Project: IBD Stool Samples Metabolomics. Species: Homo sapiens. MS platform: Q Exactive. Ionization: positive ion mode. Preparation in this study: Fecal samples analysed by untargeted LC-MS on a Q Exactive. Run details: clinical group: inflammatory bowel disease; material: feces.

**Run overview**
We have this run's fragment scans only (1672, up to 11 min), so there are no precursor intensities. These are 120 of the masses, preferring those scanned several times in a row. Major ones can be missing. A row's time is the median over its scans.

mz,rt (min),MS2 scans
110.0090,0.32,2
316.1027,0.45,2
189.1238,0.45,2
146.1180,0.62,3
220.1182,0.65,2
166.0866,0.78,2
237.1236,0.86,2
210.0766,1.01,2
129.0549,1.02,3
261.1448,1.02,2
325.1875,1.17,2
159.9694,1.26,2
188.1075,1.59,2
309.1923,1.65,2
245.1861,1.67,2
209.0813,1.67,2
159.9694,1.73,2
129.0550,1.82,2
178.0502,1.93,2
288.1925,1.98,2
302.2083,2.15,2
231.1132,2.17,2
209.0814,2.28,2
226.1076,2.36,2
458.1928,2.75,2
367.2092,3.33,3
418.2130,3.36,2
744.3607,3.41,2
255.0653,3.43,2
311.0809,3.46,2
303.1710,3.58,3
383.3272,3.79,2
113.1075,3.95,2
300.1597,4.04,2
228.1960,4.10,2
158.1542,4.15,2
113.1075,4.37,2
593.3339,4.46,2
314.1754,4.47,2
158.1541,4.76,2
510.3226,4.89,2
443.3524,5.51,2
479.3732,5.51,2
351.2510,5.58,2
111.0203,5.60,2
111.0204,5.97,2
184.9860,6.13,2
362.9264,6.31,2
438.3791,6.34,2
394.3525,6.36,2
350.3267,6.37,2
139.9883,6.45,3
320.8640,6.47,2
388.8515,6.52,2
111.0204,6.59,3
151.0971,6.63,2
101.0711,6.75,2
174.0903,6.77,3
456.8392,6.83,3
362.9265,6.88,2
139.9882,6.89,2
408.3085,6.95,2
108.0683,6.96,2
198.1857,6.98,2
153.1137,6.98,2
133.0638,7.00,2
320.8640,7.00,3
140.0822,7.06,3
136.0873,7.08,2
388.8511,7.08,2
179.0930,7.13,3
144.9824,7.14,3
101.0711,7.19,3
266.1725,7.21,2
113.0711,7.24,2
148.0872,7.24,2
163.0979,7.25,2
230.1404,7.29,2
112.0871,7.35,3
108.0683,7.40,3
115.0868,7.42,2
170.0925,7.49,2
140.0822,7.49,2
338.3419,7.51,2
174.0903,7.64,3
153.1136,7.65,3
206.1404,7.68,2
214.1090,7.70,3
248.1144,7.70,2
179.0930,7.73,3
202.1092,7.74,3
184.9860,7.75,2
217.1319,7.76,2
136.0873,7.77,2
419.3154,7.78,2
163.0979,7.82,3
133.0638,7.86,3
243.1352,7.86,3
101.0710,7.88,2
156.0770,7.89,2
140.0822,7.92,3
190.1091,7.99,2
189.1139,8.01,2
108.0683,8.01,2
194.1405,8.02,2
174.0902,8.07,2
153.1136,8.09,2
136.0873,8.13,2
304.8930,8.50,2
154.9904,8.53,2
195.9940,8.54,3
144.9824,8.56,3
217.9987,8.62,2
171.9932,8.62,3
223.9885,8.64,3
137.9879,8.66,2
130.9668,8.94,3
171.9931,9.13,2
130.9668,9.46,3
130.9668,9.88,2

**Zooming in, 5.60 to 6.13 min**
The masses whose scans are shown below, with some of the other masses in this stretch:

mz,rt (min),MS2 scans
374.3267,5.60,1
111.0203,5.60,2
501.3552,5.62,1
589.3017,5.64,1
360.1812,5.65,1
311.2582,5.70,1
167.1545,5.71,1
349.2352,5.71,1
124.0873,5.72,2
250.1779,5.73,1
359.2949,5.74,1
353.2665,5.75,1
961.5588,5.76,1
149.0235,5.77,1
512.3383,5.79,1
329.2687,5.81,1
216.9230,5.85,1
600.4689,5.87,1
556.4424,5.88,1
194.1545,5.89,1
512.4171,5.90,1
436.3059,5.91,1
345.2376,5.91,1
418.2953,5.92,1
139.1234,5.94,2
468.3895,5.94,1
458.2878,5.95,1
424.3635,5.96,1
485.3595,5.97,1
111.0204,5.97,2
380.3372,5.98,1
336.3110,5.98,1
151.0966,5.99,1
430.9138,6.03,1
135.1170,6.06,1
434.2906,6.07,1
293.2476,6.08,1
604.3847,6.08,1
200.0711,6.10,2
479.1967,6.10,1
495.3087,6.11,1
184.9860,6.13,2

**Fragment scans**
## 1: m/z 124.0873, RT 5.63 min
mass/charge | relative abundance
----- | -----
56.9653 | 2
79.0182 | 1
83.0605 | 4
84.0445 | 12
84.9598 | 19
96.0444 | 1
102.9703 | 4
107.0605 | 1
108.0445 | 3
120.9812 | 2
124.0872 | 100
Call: Ion formula probably C6H10N3+. This spectrum alone may not be enough to confirm it.

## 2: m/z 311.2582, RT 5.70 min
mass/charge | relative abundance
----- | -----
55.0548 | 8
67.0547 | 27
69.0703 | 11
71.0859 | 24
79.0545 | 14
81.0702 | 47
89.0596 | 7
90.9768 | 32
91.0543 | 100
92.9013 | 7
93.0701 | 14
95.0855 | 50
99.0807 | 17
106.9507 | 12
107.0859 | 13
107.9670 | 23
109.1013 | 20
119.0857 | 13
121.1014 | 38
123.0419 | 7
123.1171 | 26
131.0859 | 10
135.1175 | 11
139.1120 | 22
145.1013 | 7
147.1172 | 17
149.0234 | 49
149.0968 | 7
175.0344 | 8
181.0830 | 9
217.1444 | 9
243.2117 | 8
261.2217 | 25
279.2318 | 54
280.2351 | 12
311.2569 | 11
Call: Ion formula C19H35O3+; adduct and structure open.
Peak formulas, by exact mass: 55.0548 C4H7+; 67.0547 C5H7+; 69.0703 C5H9+; 71.0859 C5H11+; 79.0545 C6H7+; 81.0702 C6H9+; 91.0543 C7H7+; 93.0701 C7H9+; 95.0855 C7H11+; 99.0807 C6H11O+; 107.0859 C8H11+; 109.1013 C8H13+; 119.0857 C9H11+; 121.1014 C9H13+ loss of C10H22O3; 123.1171 C9H15+ loss of C10H20O3; 131.0859 C10H11+; 135.1175 C10H15+ loss of C9H20O3; 139.1120 C9H15O+ loss of C10H20O2; 145.1013 C11H13+; 147.1172 C11H15+; 149.0968 C10H13O+; 243.2117 C18H27+; 261.2217 C18H29O+; 279.2318 C18H31O2+ loss of CH4O; 311.2569 C19H35O3+ precursor

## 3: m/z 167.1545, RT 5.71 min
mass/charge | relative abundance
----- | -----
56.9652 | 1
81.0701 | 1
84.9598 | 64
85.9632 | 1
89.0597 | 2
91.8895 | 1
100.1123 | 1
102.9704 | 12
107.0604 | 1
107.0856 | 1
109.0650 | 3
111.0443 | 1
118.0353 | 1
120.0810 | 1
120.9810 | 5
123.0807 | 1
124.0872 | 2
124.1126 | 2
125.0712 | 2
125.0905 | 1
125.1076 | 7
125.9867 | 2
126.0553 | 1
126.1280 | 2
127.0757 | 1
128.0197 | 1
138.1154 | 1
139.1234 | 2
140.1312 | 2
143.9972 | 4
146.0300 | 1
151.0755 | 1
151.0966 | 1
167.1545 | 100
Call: Ion formula probably C10H19N2+. This spectrum alone may not be enough to confirm it.

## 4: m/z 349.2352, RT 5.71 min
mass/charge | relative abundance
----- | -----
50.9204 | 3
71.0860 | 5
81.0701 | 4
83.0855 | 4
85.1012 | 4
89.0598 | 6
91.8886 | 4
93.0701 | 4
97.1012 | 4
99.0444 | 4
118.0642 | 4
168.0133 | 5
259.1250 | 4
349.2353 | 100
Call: Ion formula C19H34NaO4+; adduct and structure open. Another ion of the same compound would help confirm this.
Peak formulas, by exact mass: 71.0860 C5H11+; 81.0701 C6H9+; 83.0855 C6H11+; 85.1012 C6H13+; 93.0701 C7H9+; 97.1012 C7H13+; 99.0444 C5H7O2+; 349.2353 C19H34NaO4+ precursor

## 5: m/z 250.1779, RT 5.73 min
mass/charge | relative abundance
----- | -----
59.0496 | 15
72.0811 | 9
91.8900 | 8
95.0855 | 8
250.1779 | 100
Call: [M+Na]+ of C13H25NO2; best candidate, uncertain: Cyprodenate, CN(C)CCOC(=O)CCC1CCCCC1.
Peak formulas, by exact mass: 59.0496 C3H7O+ loss of C10H18NNaO; 72.0811 C4H10N+ loss of C9H15NaO2; 95.0855 C7H11+ loss of C6H14NNaO2; 250.1779 C13H25NNaO2+ precursor
Ranked candidates for C13H25NO2 [M+Na]+: Cyprodenate, CN(C)CCOC(=O)CCC1CCCCC1 (60%); other (40%)

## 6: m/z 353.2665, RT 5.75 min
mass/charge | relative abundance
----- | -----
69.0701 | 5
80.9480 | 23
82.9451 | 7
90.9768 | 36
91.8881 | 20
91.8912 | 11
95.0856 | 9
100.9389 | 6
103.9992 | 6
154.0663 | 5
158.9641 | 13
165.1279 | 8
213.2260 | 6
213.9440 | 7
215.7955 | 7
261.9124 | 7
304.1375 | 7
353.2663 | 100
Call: Ion formula C19H38NaO4+; adduct and structure open. Another ion of the same compound would help confirm this.

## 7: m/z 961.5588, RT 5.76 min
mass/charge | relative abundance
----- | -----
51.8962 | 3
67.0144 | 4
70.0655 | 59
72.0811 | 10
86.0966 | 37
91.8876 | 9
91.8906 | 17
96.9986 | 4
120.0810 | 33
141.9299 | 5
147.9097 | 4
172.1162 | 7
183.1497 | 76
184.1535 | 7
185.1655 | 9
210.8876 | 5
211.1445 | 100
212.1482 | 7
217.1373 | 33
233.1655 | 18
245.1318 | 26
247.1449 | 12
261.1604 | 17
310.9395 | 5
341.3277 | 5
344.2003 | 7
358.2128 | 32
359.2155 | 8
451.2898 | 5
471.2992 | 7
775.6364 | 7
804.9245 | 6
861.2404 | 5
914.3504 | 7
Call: Likely formula C51H76N8O8S ([M+H]+, ion C51H77N8O8S+). Class: Carboxylic acids and derivatives.
Peak formulas, by exact mass: 70.0655 C4H8N+; 72.0811 C4H10N+; 86.0966 C5H12N+; 120.0810 C8H10N+; 172.1162 C9H18NS+; 183.1497 C10H19N2O+; 185.1655 C10H21N2O+; 217.1373 C10H21N2OS+; 233.1655 C14H21N2O+; 341.3277 C19H41N4O+

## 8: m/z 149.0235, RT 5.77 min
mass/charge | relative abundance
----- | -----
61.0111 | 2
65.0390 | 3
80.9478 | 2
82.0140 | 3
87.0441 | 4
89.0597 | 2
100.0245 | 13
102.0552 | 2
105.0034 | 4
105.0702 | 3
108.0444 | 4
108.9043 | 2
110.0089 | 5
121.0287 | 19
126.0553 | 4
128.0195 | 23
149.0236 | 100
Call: Ion formula C8H5O3+; adduct and structure open. This scan alone may not settle the call.

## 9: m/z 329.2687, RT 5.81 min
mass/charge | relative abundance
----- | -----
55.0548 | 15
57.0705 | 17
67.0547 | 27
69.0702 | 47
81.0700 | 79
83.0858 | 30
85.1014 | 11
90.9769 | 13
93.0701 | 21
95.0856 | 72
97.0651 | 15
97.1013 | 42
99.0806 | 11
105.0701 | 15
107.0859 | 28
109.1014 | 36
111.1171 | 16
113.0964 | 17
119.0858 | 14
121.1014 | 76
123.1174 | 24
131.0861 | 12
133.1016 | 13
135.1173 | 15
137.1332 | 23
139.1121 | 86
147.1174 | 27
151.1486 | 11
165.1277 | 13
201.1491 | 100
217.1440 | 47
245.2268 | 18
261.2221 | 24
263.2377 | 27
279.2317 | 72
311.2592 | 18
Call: Likely formula C19H36O4 ([M+H]+, ion C19H37O4+).
Peak formulas, by exact mass: 55.0548 C4H7+; 57.0705 C4H9+; 67.0547 C5H7+; 69.0702 C5H9+; 81.0700 C6H9+; 83.0858 C6H11+; 85.1014 C6H13+; 93.0701 C7H9+; 95.0856 C7H11+; 97.0651 C6H9O+; 97.1013 C7H13+; 99.0806 C6H11O+; 105.0701 C8H9+; 107.0859 C8H11+; 109.1014 C8H13+; 111.1171 C8H15+; 113.0964 C7H13O+; 119.0858 C9H11+; 121.1014 C9H13+; 123.1174 C9H15+; 131.0861 C10H11+; 133.1016 C10H13+; 135.1173 C10H15+; 137.1332 C10H17+ loss of C9H20O4; 139.1121 C9H15O+ loss of C10H22O3; 147.1174 C11H15+; 151.1486 C11H19+ loss of C8H18O4; 165.1277 C11H17O+; 201.1491 C11H21O3+ loss of C8H16O; 217.1440 C11H21O4+ loss of C8H16; 245.2268 C18H29+; 261.2221 C18H29O+; 263.2377 C18H31O+; 279.2317 C18H31O2+; 311.2592 C19H35O3+ loss of H2O

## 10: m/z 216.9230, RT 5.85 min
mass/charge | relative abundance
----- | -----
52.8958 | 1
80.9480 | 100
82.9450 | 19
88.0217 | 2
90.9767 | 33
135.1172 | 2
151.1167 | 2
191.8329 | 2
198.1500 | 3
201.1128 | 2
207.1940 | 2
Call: Reads as salt cluster ion (C2O2ClF3Na3+).

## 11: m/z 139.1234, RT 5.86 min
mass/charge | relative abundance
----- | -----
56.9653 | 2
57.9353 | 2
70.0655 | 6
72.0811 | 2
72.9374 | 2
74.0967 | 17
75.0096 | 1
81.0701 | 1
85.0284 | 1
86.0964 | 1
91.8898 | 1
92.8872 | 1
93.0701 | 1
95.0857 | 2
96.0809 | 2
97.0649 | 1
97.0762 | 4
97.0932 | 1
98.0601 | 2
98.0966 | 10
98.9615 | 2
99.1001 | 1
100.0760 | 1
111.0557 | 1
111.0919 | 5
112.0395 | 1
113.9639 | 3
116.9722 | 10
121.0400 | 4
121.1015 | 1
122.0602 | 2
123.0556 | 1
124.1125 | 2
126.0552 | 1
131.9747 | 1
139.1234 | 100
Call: Ion formula probably C8H15N2+. This scan alone may not settle the call.
Peak formulas, by exact mass: 70.0655 C4H8N+ loss of C4H7N; 72.0811 C4H10N+ loss of C4H5N; 74.0967 C4H12N+ loss of C4H3N; 81.0701 C6H9+ loss of C2H6N2; 93.0701 C7H9+ loss of CH6N2; 95.0857 C7H11+ loss of CH4N2; 96.0809 C6H10N+ loss of C2H5N; 97.0762 C5H9N2+ loss of C3H6; 98.0966 C6H12N+ loss of C2H3N; 111.0919 C6H11N2+ loss of C2H4; 139.1234 C8H15N2+ precursor

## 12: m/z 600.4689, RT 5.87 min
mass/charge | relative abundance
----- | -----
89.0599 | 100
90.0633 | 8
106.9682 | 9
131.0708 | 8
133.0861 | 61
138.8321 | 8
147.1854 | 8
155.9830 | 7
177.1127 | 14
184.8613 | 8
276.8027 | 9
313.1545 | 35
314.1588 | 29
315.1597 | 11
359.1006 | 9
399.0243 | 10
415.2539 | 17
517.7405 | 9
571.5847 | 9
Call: Likely Polidocanol, CCCCCCCCCCCCOCCOCCOCCOCCOCCOCCOCCOCCOCCO or a close isomer (C30H62O10, [M+NH4]+). Class: Organooxygen compounds. This scan alone may not settle the call.
Peak formulas, by exact mass: 89.0599 C4H9O2+; 131.0708 C6H11O3+; 133.0861 C6H13O3+; 177.1127 C8H17O4+; 415.2539 C18H39O10+ loss of C12H27N

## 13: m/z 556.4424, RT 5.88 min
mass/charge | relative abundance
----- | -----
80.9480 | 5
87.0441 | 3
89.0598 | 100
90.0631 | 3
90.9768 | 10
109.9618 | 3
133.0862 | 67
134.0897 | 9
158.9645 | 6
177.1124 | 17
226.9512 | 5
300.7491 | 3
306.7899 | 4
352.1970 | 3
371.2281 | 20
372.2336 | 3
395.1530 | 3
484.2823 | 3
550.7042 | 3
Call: Likely Octaethylene glycol monododecyl ether, CCCCCCCCCCCCOCCOCCOCCOCCOCCOCCOCCOCCO or a close isomer (C28H58O9, [M+NH4]+). Class: Organooxygen compounds. This scan alone may not settle the call.
Peak formulas, by exact mass: 89.0598 C4H9O2+; 133.0862 C6H13O3+; 177.1124 C8H17O4+; 371.2281 C16H35O9+ loss of C12H27N

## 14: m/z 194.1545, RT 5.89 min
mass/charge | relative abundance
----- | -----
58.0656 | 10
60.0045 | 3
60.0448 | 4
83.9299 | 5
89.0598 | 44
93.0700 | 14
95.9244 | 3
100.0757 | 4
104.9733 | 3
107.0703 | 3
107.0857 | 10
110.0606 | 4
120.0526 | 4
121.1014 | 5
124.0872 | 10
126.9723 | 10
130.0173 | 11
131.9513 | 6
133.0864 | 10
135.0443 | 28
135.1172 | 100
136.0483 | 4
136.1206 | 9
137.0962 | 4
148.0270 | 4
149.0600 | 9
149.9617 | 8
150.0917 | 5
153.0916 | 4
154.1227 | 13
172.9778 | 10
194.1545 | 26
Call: Ion formula probably C12H20NO+. This spectrum alone may not be enough to confirm it.
Peak formulas, by exact mass: 58.0656 C3H8N+ loss of C9H12O; 93.0700 C7H9+ loss of C5H11NO; 100.0757 C5H10NO+ loss of C7H10; 107.0857 C8H11+ loss of C4H9NO; 110.0606 C6H8NO+ loss of C6H12; 121.1014 C9H13+ loss of C3H7NO; 135.1172 C10H15+ loss of C2H5NO; 137.0962 C9H13O+ loss of C3H7N; 150.0917 C9H12NO+ loss of C3H8; 154.1227 C9H16NO+ loss of C3H4; 194.1545 C12H20NO+ precursor

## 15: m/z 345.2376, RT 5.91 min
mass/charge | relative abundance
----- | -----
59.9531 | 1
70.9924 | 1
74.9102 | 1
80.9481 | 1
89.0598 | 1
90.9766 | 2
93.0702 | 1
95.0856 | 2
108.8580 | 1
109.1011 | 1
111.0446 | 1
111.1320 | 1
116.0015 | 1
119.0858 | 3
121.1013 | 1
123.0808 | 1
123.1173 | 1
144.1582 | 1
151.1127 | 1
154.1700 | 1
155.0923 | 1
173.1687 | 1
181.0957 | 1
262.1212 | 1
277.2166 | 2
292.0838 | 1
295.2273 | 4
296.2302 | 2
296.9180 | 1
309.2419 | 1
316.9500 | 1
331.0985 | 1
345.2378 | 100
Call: Fragments with one fitting formula: 123.1173 C9H15+, 123.0808 C8H11O+, 121.1013 C9H13+, 119.0858 C9H11+, 111.0446 C6H7O2+, 109.1011 C8H13+, 95.0856 C7H11+, 93.0702 C7H9+, 89.0598 C4H9O2+. Often a marker: 89.0598 (polyethylene glycol unit); isomers are possible.

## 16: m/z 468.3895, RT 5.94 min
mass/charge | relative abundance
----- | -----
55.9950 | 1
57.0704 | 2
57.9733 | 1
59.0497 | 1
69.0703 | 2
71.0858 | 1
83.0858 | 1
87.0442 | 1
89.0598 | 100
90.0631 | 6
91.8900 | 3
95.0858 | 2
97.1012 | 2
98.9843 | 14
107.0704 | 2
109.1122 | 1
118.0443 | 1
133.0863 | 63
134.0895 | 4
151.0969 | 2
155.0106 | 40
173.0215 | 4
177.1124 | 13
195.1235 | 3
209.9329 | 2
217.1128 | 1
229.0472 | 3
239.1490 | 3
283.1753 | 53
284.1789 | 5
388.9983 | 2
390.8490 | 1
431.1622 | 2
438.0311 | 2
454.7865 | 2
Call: Likely formula C24H50O7 ([M+NH4]+, ion C24H54NO7+).
Peak formulas, by exact mass: 283.1753 C12H27O7+ loss of C12H27N
Ranked candidates for C24H50O7 [M+NH4]+: Hexaethylene glycol monododecyl ether, CCCCCCCCCCCCOCCOCCOCCOCCOCCOCCO (16%); CCCCCCCC(CCCC)OCCOCCOCCOCCOCCOCCO (6%); CCCCCCCCCCC(C)OCCOCCOCCOCCOCCOCCO (in silico) (5%); other (73%)

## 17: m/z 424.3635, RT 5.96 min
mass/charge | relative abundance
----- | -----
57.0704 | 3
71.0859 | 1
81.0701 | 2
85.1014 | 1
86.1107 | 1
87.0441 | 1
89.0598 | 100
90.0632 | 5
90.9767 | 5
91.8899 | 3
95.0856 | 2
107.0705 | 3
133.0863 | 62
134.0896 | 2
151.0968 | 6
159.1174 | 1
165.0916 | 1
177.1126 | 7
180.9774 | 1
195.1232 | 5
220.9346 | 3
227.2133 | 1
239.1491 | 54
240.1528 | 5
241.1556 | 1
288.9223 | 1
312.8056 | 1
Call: Likely Laureth-5, CCCCCCCCCCCCOCCOCCOCCOCCOCCO or a close isomer (C22H46O6, [M+NH4]+). Class: Organooxygen compounds.
Peak formulas, by exact mass: 151.0968 C6H15O4+; 195.1232 C8H19O5+; 239.1491 C10H23O6+ loss of C12H27N
Ranked candidates for C22H46O6 [M+NH4]+: Laureth-5, CCCCCCCCCCCCOCCOCCOCCOCCOCCO (49%); CCCCCCCCCCC(C)OCCOCCOCCOCCOCCO (17%); CCCCCCCCCC(CC)OCCOCCOCCOCCOCCO (9%); CCCCCCCC(CCCC)OCCOCCOCCOCCOCCO (4%); other (21%)

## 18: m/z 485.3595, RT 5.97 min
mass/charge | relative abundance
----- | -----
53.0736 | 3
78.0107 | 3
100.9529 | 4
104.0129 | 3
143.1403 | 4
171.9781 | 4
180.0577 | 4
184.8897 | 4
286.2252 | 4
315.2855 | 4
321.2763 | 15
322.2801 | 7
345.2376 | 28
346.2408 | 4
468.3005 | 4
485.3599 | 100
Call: Ion formula probably C29H50NaO4+. Another ion of the same compound would help confirm this.

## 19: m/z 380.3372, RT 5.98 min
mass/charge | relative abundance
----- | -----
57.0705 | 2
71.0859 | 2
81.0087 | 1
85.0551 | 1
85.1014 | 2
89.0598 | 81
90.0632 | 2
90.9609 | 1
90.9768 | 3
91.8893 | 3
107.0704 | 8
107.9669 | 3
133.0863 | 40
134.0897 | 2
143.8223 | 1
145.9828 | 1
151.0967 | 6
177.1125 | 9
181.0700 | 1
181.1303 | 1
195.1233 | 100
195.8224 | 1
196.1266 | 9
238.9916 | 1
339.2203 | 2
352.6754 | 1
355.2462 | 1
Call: [M+NH4]+ of C20H42O5; a weak lead is 3,6,9,12-Tetraoxatetracosan-1-ol, CCCCCCCCCCCCOCCOCCOCCOCCO or something close to it. Class: Organooxygen compounds.
Peak formulas, by exact mass: 107.0704 C4H11O3+; 151.0967 C6H15O4+; 195.1233 C8H19O5+ loss of C12H27N

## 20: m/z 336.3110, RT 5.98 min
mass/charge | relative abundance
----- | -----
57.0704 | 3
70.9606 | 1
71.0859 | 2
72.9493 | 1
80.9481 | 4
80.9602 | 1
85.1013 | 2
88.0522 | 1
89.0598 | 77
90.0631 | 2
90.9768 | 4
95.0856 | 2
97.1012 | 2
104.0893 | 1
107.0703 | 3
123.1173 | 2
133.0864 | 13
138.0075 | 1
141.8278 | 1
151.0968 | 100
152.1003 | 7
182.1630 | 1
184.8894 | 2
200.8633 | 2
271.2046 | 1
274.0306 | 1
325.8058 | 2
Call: Likely Triethylene Glycol Monododecyl Ether, CCCCCCCCCCCCOCCOCCOCCO or a close isomer (C18H38O4, [M+NH4]+).
Peak formulas, by exact mass: 151.0968 C6H15O4+ loss of C12H27N

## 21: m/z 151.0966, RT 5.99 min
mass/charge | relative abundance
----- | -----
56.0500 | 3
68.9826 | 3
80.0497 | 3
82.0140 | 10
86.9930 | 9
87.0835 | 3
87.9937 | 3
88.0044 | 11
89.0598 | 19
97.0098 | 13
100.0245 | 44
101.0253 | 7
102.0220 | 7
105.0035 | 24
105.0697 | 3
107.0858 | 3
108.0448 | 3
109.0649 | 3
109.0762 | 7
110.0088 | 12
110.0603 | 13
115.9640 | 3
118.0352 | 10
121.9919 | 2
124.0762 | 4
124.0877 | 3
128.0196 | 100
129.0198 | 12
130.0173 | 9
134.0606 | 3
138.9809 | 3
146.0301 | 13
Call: Ion formula C6H15O4+; adduct and structure open. Some main peaks are unassigned, so the spectrum may be mixed.

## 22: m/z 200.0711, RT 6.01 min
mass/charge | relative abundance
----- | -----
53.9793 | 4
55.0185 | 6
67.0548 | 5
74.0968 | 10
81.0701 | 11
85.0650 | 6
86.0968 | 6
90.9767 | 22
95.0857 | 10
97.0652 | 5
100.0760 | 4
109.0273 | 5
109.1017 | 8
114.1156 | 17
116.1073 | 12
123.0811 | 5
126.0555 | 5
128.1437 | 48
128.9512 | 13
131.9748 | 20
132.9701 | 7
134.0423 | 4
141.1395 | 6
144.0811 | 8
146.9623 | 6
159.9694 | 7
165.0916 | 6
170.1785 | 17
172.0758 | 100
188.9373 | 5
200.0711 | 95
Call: Ion formula probably C12H10NO2+. This spectrum alone may not be enough to confirm it.

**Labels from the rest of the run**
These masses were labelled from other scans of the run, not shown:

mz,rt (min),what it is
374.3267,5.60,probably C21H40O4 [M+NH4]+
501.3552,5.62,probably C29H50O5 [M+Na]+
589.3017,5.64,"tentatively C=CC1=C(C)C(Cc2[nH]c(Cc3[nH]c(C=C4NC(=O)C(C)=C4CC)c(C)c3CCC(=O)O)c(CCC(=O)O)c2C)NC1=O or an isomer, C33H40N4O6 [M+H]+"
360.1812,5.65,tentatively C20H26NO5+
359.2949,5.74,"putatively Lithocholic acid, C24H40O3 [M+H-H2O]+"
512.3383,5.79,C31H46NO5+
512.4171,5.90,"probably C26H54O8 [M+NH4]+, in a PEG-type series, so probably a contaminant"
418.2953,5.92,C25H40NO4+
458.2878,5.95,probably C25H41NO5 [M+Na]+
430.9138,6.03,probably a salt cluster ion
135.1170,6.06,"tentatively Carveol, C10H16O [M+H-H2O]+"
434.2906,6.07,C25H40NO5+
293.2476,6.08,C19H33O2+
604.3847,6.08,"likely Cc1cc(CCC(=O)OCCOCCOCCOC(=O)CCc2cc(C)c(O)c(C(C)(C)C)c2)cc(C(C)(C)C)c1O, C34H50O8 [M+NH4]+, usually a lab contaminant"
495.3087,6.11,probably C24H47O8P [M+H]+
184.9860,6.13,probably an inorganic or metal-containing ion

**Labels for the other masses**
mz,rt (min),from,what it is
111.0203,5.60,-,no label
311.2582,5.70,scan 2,C19H35O3+
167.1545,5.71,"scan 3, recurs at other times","tentatively C10H19N2+ (perhaps background, or a peak's tail)"
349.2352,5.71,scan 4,probably C19H34NaO4+
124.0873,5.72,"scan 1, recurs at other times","tentatively C6H10N3+ (perhaps background, or a peak's tail)"
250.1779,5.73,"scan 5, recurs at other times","tentatively Cyprodenate, C13H25NO2 [M+Na]+ (perhaps background, or a peak's tail)"
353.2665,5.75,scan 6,probably C19H38NaO4+
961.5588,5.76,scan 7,probably C51H76N8O8S [M+H]+
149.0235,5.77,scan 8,probably C8H5O3+
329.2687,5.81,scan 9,probably C19H36O4 [M+H]+
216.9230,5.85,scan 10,probably a salt cluster ion
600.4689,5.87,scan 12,"likely Polidocanol or an isomer, C30H62O10 [M+NH4]+, usually a lab contaminant"
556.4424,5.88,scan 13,"likely Octaethylene glycol monododecyl ether or an isomer, C28H58O9 [M+NH4]+, usually a lab contaminant"
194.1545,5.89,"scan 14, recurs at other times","tentatively C12H20NO+ (perhaps background, or a peak's tail)"
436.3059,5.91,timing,probably [M+H]+ of the molecule that gives 458.2878 (C25H41NO5)
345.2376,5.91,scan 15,no label
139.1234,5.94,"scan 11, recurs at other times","tentatively C8H15N2+ (perhaps background, or a peak's tail)"
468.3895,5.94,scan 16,"probably C24H50O7 [M+NH4]+, in a PEG-type series, so probably a contaminant"
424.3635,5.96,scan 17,"likely Laureth-5 or an isomer, C22H46O6 [M+NH4]+, usually a lab contaminant"
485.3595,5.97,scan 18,tentatively C29H50NaO4+
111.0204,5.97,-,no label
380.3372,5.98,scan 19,"tentatively 3,6,9,12-Tetraoxatetracosan-1-ol or an isomer, C20H42O5 [M+NH4]+, usually a lab contaminant"
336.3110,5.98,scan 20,"likely Triethylene Glycol Monododecyl Ether or an isomer, C18H38O4 [M+NH4]+, usually a lab contaminant"
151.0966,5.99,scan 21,probably C6H15O4+ (the spectrum may be mixed)
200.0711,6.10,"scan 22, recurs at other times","tentatively C12H10NO2+ (perhaps background, or a peak's tail)"
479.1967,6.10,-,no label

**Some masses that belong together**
- At 5.95 min, 2 masses probably come from one molecule, C25H41NO5: 458.2878 [M+Na]+ and 436.3059 [M+H]+.